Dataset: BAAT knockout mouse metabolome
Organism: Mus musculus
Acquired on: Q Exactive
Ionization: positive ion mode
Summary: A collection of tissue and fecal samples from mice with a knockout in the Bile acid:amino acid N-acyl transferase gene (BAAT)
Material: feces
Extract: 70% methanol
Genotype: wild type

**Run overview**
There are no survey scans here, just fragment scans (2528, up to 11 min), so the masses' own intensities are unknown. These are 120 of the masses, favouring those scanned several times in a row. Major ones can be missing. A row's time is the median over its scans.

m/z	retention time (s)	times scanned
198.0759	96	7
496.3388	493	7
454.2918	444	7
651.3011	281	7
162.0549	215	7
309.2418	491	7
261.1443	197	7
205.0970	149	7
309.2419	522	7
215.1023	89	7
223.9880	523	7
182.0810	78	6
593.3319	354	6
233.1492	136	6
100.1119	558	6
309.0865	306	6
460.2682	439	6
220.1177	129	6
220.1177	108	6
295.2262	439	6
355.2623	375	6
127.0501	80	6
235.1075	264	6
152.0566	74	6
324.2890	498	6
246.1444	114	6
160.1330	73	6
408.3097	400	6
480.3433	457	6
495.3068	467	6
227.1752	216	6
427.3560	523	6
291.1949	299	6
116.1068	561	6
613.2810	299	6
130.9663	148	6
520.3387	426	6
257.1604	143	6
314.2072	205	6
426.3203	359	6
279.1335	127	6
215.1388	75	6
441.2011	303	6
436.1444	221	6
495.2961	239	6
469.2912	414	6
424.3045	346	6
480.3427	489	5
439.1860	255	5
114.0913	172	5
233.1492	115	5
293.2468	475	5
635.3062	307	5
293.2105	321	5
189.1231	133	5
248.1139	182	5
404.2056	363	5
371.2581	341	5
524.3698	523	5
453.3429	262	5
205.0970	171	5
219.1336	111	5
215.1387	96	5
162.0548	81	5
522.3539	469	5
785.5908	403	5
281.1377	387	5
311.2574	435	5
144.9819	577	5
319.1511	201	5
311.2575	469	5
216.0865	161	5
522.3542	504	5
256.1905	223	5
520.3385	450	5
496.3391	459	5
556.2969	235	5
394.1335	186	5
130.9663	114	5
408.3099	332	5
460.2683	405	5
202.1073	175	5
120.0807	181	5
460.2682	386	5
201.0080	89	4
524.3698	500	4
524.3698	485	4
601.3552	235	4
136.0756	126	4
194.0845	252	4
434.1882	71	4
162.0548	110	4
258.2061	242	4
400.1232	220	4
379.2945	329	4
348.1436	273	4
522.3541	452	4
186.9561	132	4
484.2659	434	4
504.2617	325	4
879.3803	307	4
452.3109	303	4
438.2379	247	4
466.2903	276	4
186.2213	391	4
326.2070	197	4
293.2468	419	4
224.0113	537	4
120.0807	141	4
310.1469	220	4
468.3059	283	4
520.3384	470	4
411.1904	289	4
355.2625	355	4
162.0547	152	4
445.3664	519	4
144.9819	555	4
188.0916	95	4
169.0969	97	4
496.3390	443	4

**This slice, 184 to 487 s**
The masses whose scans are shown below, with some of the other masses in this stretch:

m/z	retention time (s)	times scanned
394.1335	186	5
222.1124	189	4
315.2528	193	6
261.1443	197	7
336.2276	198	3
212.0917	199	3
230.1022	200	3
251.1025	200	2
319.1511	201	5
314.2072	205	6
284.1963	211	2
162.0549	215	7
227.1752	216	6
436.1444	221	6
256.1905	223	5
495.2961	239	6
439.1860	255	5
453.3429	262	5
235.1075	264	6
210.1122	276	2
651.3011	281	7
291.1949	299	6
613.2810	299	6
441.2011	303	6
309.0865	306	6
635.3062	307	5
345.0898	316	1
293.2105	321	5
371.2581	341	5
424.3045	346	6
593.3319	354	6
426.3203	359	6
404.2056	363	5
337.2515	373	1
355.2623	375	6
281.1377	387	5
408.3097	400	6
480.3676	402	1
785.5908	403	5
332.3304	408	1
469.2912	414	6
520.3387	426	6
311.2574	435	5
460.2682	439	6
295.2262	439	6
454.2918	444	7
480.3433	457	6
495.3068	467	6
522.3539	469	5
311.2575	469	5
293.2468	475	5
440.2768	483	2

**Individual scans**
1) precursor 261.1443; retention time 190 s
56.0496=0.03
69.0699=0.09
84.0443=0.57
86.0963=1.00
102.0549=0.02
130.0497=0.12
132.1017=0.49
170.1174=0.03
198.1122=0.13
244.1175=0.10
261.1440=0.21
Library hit: gamma-Glutamylleucine; C11H20N2O5; [M+H]+; CC(C)CC(NC(=O)CCC(N)C(=O)O)C(=O)O. Isomers are not excluded. (Carboxylic acids and derivatives).
Fragment ions:
  56.0496 C3H6N+
  84.0443 C4H6NO+
  86.0963 C5H12N+
  102.0549 C4H8NO2+
  130.0497 C5H8NO3+
  132.1017 C6H14NO2+
  170.1174 C9H16NO2+ loss of C2H5NO3
  198.1122 C10H16NO3+ loss of CH5NO2
  244.1175 C11H18NO5+ loss of NH3
  261.1440 C11H21N2O5+ precursor

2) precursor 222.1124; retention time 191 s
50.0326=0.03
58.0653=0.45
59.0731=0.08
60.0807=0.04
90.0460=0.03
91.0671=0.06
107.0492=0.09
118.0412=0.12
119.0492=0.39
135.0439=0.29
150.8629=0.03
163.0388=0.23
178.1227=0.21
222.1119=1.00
Composition C12H16NO3+; not identified further. (p = 1.00).
Fragment ions:
  58.0653 C3H8N+
  60.0807 C3H10N+
  107.0492 C7H7O+
  118.0412 C8H6O+•
  119.0492 C8H7O+
  135.0439 C8H7O2+ loss of C4H9NO
  163.0388 C9H7O3+ loss of C3H9N
  178.1227 C11H16NO+ loss of CO2
  222.1119 C12H16NO3+ precursor

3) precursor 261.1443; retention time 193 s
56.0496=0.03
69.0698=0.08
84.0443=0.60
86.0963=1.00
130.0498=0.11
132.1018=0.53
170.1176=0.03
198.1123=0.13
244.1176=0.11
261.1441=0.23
Level 2: gamma-Glutamylleucine | C11H20N2O5 | [M+H]+ | CC(C)CC(NC(=O)CCC(N)C(=O)O)C(=O)O Stereochemistry is not determined. Belongs to Carboxylic acids and derivatives.
Fragment ions:
  56.0496 C3H6N+
  84.0443 C4H6NO+
  86.0963 C5H12N+
  130.0498 C5H8NO3+
  132.1018 C6H14NO2+
  170.1176 C9H16NO2+ loss of C2H5NO3
  198.1123 C10H16NO3+ loss of CH5NO2
  244.1176 C11H18NO5+ loss of NH3
  261.1441 C11H21N2O5+ precursor

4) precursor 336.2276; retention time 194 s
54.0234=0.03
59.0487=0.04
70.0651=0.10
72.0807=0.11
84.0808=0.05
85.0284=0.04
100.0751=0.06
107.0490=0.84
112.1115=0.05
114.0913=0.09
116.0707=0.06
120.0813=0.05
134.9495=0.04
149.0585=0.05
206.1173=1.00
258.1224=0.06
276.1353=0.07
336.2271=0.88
C18H30N3O3+; most likely C18H29N3O3 as [M+H]+. No structure assigned. (p = 0.96). Likely class: Phenols.
Candidates for C18H29N3O3 [M+H]+, with the chance of each:
  CC(=O)NCCCCNCCCNC(=O)CCc1ccc(O)cc1 (in silico), p=0.20
  CC(=O)NCCCNCCCCNC(=O)CCc1ccc(O)cc1 (in silico), p=0.03
  something else, p=0.77
Fragment ions:
  59.0487 C3H7O+
  70.0651 C4H8N+
  72.0807 C4H10N+
  84.0808 C5H10N+
  100.0751 C5H10NO+
  107.0490 C7H7O+
  112.1115 C7H14N+
  114.0913 C6H12NO+
  116.0707 C5H10NO2+
  120.0813 C8H10N+
  206.1173 C12H16NO2+
  336.2271 C18H30N3O3+ precursor

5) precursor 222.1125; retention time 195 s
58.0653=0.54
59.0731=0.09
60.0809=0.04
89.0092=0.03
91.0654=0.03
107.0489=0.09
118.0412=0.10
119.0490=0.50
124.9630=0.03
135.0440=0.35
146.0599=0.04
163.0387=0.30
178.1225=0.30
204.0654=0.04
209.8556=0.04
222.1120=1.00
Composition C12H16NO3+; not identified further. (p = 1.00).
Fragment ions:
  58.0653 C3H8N+
  60.0809 C3H10N+
  107.0489 C7H7O+
  118.0412 C8H6O+•
  119.0490 C8H7O+
  135.0440 C8H7O2+ loss of C4H9NO
  146.0599 C9H8NO+ loss of C3H8O2
  163.0387 C9H7O3+ loss of C3H9N
  178.1225 C11H16NO+ loss of CO2
  222.1120 C12H16NO3+ precursor

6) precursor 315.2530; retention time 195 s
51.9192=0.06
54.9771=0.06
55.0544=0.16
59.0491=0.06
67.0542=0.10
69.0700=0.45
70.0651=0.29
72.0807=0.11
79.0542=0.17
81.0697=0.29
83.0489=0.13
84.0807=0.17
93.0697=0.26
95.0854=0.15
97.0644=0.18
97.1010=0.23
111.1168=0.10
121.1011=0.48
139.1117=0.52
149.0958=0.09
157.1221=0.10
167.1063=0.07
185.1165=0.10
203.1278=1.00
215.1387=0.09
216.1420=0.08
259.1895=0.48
Dibutyl sebacate, C18H34O4, [M+H]+, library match (level 2). SMILES C(C)CCOC(=O)CCCCCCCCC(=O)OCCCC. Class: Fatty Acyls.
Fragment ions:
  55.0544 C4H7+
  67.0542 C5H7+
  69.0700 C5H9+
  79.0542 C6H7+
  81.0697 C6H9+
  83.0489 C5H7O+
  93.0697 C7H9+
  95.0854 C7H11+
  97.0644 C6H9O+
  97.1010 C7H13+
  111.1168 C8H15+
  121.1011 C9H13+
  139.1117 C9H15O+
  149.0958 C10H13O+
  157.1221 C9H17O2+
  167.1063 C10H15O2+
  185.1165 C10H17O3+
  203.1278 C10H19O4+
  259.1895 C14H27O4+ loss of C4H8

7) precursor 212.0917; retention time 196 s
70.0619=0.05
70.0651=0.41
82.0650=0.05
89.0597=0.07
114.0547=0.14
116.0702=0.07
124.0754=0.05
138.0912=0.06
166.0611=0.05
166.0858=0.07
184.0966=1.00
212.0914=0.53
Composition C10H14NO4+; not identified further. (p = 0.97).
Fragment ions:
  70.0651 C4H8N+
  82.0650 C5H8N+
  89.0597 C4H9O2+
  114.0547 C5H8NO2+ loss of C5H6O2
  116.0702 C5H10NO2+ loss of C5H4O2
  124.0754 C7H10NO+ loss of C3H4O3
  138.0912 C8H12NO+ loss of C2H2O3
  166.0858 C9H12NO2+ loss of CH2O2
  184.0966 C9H14NO3+ loss of CO
  212.0914 C10H14NO4+ precursor

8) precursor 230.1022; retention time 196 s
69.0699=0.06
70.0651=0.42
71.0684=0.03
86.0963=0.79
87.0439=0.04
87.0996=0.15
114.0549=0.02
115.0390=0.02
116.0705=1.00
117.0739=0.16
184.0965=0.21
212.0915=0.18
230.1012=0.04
C10H16NO5+; most likely C10H15NO5 as [M+H]+. No structure assigned. (p = 0.99). Likely class: Carboxylic acids and derivatives.
Candidates for C10H15NO5 [M+H]+, with the chance of each:
  1-(4-carboxybutanoyl)pyrrolidine-2-carboxylic acid, O=C(O)CCCC(=O)N1CCCC1C(=O)O, p=0.16
  CC(CC(=O)O)C(=O)N1CCCC1C(=O)O, p=0.16
  1-[(3R)-3-carboxybutanoyl]pyrrolidine-2-carboxylic acid, CC(CC(=O)N1CCCC1C(=O)O)C(=O)O, p=0.16
  something else, p=0.52
Fragment ions:
  69.0699 C5H9+
  70.0651 C4H8N+
  86.0963 C5H12N+
  116.0705 C5H10NO2+
  184.0965 C9H14NO3+ loss of CH2O2
  212.0915 C10H14NO4+ loss of H2O
  230.1012 C10H16NO5+ precursor

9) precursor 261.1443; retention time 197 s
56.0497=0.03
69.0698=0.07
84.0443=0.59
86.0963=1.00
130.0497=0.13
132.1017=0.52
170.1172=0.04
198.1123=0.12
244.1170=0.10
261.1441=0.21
gamma-Glutamylleucine, C11H20N2O5, [M+H]+, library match (level 2). SMILES CC(C)CC(NC(=O)CCC(N)C(=O)O)C(=O)O Isomers are not excluded. Compound class: Carboxylic acids and derivatives.
Fragment ions:
  56.0497 C3H6N+
  84.0443 C4H6NO+
  86.0963 C5H12N+
  130.0497 C5H8NO3+
  132.1017 C6H14NO2+
  170.1172 C9H16NO2+ loss of C2H5NO3
  198.1123 C10H16NO3+ loss of CH5NO2
  244.1170 C11H18NO5+ loss of NH3
  261.1441 C11H21N2O5+ precursor

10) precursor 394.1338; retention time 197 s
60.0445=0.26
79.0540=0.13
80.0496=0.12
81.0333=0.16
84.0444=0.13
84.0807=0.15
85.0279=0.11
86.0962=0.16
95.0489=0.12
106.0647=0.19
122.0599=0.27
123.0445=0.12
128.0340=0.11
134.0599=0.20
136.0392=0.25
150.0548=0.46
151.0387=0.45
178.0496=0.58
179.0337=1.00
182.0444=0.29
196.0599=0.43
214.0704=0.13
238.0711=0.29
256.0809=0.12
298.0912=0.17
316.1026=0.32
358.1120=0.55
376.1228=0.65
Composition C15H24NO11+; not identified further. (p = 1.00).
Fragment ions:
  60.0445 C2H6NO+
  79.0540 C6H7+
  80.0496 C5H6N+
  81.0333 C5H5O+
  84.0444 C4H6NO+
  84.0807 C5H10N+
  85.0279 C4H5O2+
  86.0962 C5H12N+
  95.0489 C6H7O+
  106.0647 C7H8N+
  122.0599 C7H8NO+
  123.0445 C7H7O2+
  128.0340 C5H6NO3+
  134.0599 C8H8NO+
  136.0392 C7H6NO2+
  150.0548 C8H8NO2+
  151.0387 C8H7O3+
  178.0496 C9H8NO3+
  179.0337 C9H7O4+
  182.0444 C8H8NO4+
  196.0599 C9H10NO4+
  214.0704 C9H12NO5+
  256.0809 C11H14NO6+
  298.0912 C13H16NO7+
  316.1026 C13H18NO8+ loss of C2H6O3
  358.1120 C15H20NO9+ loss of 2 H2O
  376.1228 C15H22NO10+ loss of H2O

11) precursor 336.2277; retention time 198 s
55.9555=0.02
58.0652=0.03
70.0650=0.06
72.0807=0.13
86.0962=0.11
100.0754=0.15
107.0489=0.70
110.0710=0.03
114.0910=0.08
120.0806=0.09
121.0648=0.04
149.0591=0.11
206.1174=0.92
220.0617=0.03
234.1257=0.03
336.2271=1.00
C18H30N3O3+; most likely C18H29N3O3 as [M+H]+. No structure assigned. (p = 0.97). Likely class: Phenols.
Candidates for C18H29N3O3 [M+H]+, with the chance of each:
  CC(=O)NCCCCNCCCNC(=O)CCc1ccc(O)cc1 (in silico), p=0.20
  CC(=O)NCCCNCCCCNC(=O)CCc1ccc(O)cc1 (in silico), p=0.03
  something else, p=0.77
Fragment ions:
  70.0650 C4H8N+
  72.0807 C4H10N+
  86.0962 C5H12N+
  100.0754 C5H10NO+
  107.0489 C7H7O+
  114.0910 C6H12NO+
  120.0806 C8H10N+
  121.0648 C8H9O+
  149.0591 C9H9O2+
  206.1174 C12H16NO2+
  336.2271 C18H30N3O3+ precursor

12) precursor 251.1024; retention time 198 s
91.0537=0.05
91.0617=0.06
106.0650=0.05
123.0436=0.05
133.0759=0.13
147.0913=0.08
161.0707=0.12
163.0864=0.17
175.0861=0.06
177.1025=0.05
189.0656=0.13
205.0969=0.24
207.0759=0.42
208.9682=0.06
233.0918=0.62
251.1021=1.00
Composition C12H15N2O4+; not identified further. (p = 1.00).
Fragment ions:
  91.0537 C7H7+
  106.0650 C7H8N+
  123.0436 C7H7O2+
  133.0759 C8H9N2+
  147.0913 C9H11N2+
  161.0707 C9H9N2O+ loss of C3H6O3
  163.0864 C9H11N2O+ loss of C3H4O3
  175.0861 C10H11N2O+ loss of C2H4O3
  177.1025 C10H13N2O+ loss of C2H2O3
  189.0656 C10H9N2O2+ loss of C2H6O2
  205.0969 C11H13N2O2+ loss of CH2O2
  207.0759 C10H11N2O3+ loss of C2H4O
  233.0918 C12H13N2O3+ loss of H2O
  251.1021 C12H15N2O4+ precursor

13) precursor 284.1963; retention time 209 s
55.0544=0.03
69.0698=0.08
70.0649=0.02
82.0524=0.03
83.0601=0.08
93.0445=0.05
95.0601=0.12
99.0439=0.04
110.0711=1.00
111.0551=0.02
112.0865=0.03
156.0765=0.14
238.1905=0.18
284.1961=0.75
C14H26N3O3+; most likely C14H25N3O3 as [M+H]+. No structure assigned. (p = 0.95). Likely class: Carboxylic acids and derivatives.
Fragment ions:
  69.0698 C5H9+
  83.0601 C4H7N2+
  93.0445 C5H5N2+
  95.0601 C5H7N2+
  99.0439 C5H7O2+
  110.0711 C5H8N3+
  156.0765 C6H10N3O2+
  238.1905 C13H24N3O+ loss of CH2O2
  284.1961 C14H26N3O3+ precursor

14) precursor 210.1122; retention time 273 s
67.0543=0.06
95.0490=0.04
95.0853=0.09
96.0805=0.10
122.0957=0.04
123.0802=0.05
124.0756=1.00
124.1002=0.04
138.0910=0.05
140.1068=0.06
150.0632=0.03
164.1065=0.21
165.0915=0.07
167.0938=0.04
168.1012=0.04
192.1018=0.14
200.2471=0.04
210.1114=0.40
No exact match. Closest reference: pantothenic acid, CC(C)(CO)C(O)C(=O)NCCC(=O)O ([M+H-2H2O]+ 184.0968), shifted by +26.0157 (+C2H2). That gives C11H16NO3+. Treat the relationship as a lead only.
Fragment ions:
  67.0543 C5H7+
  95.0490 C6H7O+
  95.0853 C7H11+
  96.0805 C6H10N+
  122.0957 C8H12N+ loss of C3H4O3
  124.0756 C7H10NO+ loss of C4H6O2
  138.0910 C8H12NO+ loss of C3H4O2
  140.1068 C8H14NO+ loss of C3H2O2
  168.1012 C9H14NO2+ loss of C2H2O
  192.1018 C11H14NO2+ loss of H2O
  210.1114 C11H16NO3+ precursor

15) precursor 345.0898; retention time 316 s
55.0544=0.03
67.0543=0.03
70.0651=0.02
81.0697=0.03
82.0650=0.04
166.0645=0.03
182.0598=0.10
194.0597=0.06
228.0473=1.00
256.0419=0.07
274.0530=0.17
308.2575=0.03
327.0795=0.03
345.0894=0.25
C17H17N2O4S+; most likely C17H16N2O4S as [M+H]+. No structure assigned. (p = 0.80).
Fragment ions:
  82.0650 C5H8N+
  182.0598 C12H8NO+
  194.0597 C13H8NO+
  228.0473 C13H10NOS+
  256.0419 C14H10NO2S+ loss of C3H7NO2
  274.0530 C14H12NO3S+ loss of C3H5NO
  345.0894 C17H17N2O4S+ precursor

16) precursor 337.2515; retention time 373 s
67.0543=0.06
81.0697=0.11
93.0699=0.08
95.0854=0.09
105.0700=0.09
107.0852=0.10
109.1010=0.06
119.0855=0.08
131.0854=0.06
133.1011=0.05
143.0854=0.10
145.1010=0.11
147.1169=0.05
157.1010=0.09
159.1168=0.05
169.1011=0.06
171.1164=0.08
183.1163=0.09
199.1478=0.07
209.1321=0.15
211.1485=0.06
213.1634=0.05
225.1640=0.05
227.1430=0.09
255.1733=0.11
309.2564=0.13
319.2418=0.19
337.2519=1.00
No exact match. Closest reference: 7-hydroxy-10-(hydroxymethyl)-4,8,11,15-tetramethylbicyclo[11.2.0]pentadeca-4,8,14-trien-6-one, CC1=CC(=O)C(O)C(C)=CC(CO)C(C)CC2C=C(C)C2CC1 ([M+H-2H2O]+ 283.2056), shifted by +54.0470 (+C4H6). Ion formula C24H33O+. Treat the relationship as a lead only.
Fragment ions:
  67.0543 C5H7+
  81.0697 C6H9+
  93.0699 C7H9+
  95.0854 C7H11+
  105.0700 C8H9+
  107.0852 C8H11+
  109.1010 C8H13+
  119.0855 C9H11+
  131.0854 C10H11+
  133.1011 C10H13+
  145.1010 C11H13+
  147.1169 C11H15+
  157.1010 C12H13+
  159.1168 C12H15+
  169.1011 C13H13+
  171.1164 C13H15+
  183.1163 C14H15+
  199.1478 C15H19+
  209.1321 C16H17+
  211.1485 C16H19+
  213.1634 C16H21+
  225.1640 C17H21+
  227.1430 C16H19O+
  255.1733 C18H23O+ loss of C6H10
  309.2564 C23H33+ loss of CO
  319.2418 C24H31+ loss of H2O
  337.2519 C24H33O+ precursor

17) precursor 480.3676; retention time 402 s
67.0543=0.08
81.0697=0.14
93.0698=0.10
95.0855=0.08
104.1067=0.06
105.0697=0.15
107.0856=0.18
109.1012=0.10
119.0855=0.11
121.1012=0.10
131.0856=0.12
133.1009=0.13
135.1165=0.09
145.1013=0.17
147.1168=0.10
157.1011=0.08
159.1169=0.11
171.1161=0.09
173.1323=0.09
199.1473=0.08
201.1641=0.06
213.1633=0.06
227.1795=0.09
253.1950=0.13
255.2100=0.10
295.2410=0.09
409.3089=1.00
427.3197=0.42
Composition C28H50NO5+; not identified further. (p = 0.99). Likely class: Steroids and steroid derivatives.
Fragment ions:
  67.0543 C5H7+
  81.0697 C6H9+
  93.0698 C7H9+
  95.0855 C7H11+
  105.0697 C8H9+
  107.0856 C8H11+
  109.1012 C8H13+
  119.0855 C9H11+
  121.1012 C9H13+
  131.0856 C10H11+
  133.1009 C10H13+
  135.1165 C10H15+
  145.1013 C11H13+
  147.1168 C11H15+
  157.1011 C12H13+
  159.1169 C12H15+
  171.1161 C13H15+
  173.1323 C13H17+
  199.1473 C15H19+
  201.1641 C15H21+
  213.1633 C16H21+
  227.1795 C17H23+
  253.1950 C19H25+
  255.2100 C19H27+
  409.3089 C28H41O2+
  427.3197 C28H43O3+ loss of 2 H2O + NH3

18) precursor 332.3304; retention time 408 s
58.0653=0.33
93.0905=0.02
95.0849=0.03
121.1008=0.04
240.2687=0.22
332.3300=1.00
Composition C23H42N+; not identified further. (p = 1.00). Likely class: Benzene and substituted derivatives.
Fragment ions:
  58.0653 C3H8N+
  95.0849 C7H11+
  121.1008 C9H13+
  240.2687 C16H34N+ loss of C7H8
  332.3300 C23H42N+ precursor

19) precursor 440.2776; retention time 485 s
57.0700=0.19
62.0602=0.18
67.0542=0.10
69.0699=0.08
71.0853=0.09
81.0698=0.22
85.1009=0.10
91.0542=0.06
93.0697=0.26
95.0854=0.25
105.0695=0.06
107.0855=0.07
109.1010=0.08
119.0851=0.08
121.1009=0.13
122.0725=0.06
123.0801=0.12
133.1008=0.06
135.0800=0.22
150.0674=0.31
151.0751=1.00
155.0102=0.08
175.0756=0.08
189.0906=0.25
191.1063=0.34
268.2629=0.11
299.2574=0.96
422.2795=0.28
Lipid: LPE 15:0 (C20H42NO7P, [M+H]+).
Fragment ions:
  57.0700 C4H9+
  62.0602 C2H8NO+
  67.0542 C5H7+
  69.0699 C5H9+
  71.0853 C5H11+
  81.0698 C6H9+
  85.1009 C6H13+
  91.0542 C7H7+
  93.0697 C7H9+
  95.0854 C7H11+
  105.0695 C8H9+
  107.0855 C8H11+
  109.1010 C8H13+
  119.0851 C9H11+
  121.1009 C9H13+
  123.0801 C8H11O+
  133.1008 C10H13+
  135.0800 C9H11O+
  151.0751 C9H11O2+
  155.0102 C3H8O5P+
  175.0756 C11H11O2+
  189.0906 C12H13O2+
  191.1063 C12H15O2+
  268.2629 C17H34NO+
  299.2574 C18H35O3+

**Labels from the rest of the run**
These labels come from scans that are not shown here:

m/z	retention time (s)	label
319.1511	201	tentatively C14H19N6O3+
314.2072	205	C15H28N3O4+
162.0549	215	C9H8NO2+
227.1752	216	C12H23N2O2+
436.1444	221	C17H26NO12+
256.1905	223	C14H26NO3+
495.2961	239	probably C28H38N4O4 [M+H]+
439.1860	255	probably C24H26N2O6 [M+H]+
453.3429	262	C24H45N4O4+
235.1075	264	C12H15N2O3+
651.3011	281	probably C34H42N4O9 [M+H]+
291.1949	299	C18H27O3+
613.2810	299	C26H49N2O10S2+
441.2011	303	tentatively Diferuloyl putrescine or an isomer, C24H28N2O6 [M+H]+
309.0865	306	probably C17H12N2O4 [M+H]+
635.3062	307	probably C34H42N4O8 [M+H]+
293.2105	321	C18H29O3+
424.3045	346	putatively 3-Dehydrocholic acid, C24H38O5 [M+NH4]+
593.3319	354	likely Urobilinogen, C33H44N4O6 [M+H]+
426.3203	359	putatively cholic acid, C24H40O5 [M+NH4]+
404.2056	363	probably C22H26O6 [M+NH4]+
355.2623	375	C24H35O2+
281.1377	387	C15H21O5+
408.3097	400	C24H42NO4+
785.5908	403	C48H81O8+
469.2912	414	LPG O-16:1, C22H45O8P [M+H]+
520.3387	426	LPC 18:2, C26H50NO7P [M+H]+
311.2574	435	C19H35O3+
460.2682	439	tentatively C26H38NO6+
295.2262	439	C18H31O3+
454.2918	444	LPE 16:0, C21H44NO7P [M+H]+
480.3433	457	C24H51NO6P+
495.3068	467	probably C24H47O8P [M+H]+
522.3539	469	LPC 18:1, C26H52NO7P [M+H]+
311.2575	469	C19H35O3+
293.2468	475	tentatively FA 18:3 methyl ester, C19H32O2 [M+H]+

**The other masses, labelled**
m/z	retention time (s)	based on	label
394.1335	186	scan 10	C15H24NO11+
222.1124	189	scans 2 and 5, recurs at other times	C12H16NO3+ (perhaps background, or a peak's tail)
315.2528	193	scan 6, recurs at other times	putatively Dibutyl sebacate, C18H34O4 [M+H]+, usually a lab contaminant (perhaps background, or a peak's tail)
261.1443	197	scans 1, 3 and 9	putatively gamma-Glutamylleucine or an isomer, C11H20N2O5 [M+H]+
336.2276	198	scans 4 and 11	probably C18H29N3O3 [M+H]+
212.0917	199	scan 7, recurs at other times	C10H14NO4+ (perhaps background, or a peak's tail)
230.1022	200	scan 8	probably C10H15NO5 [M+H]+
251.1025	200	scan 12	C12H15N2O4+
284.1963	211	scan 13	probably C14H25N3O3 [M+H]+
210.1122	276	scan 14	C11H16NO3+
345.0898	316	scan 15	probably C17H16N2O4S [M+H]+
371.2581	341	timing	probably [M+H-2H2O]+ of the molecule that gives 424.3045 (putatively 3-Dehydrocholic acid)
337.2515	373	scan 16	C24H33O+
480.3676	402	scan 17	C28H50NO5+
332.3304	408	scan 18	C23H42N+
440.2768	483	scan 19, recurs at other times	LPE 15:0, C20H42NO7P [M+H]+ (perhaps background, or a peak's tail)

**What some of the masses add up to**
- At 346 s, 2 masses probably come from one molecule, putatively 3-Dehydrocholic acid (C24H38O5): 424.3045 [M+NH4]+ and 371.2581 [M+H-2H2O]+.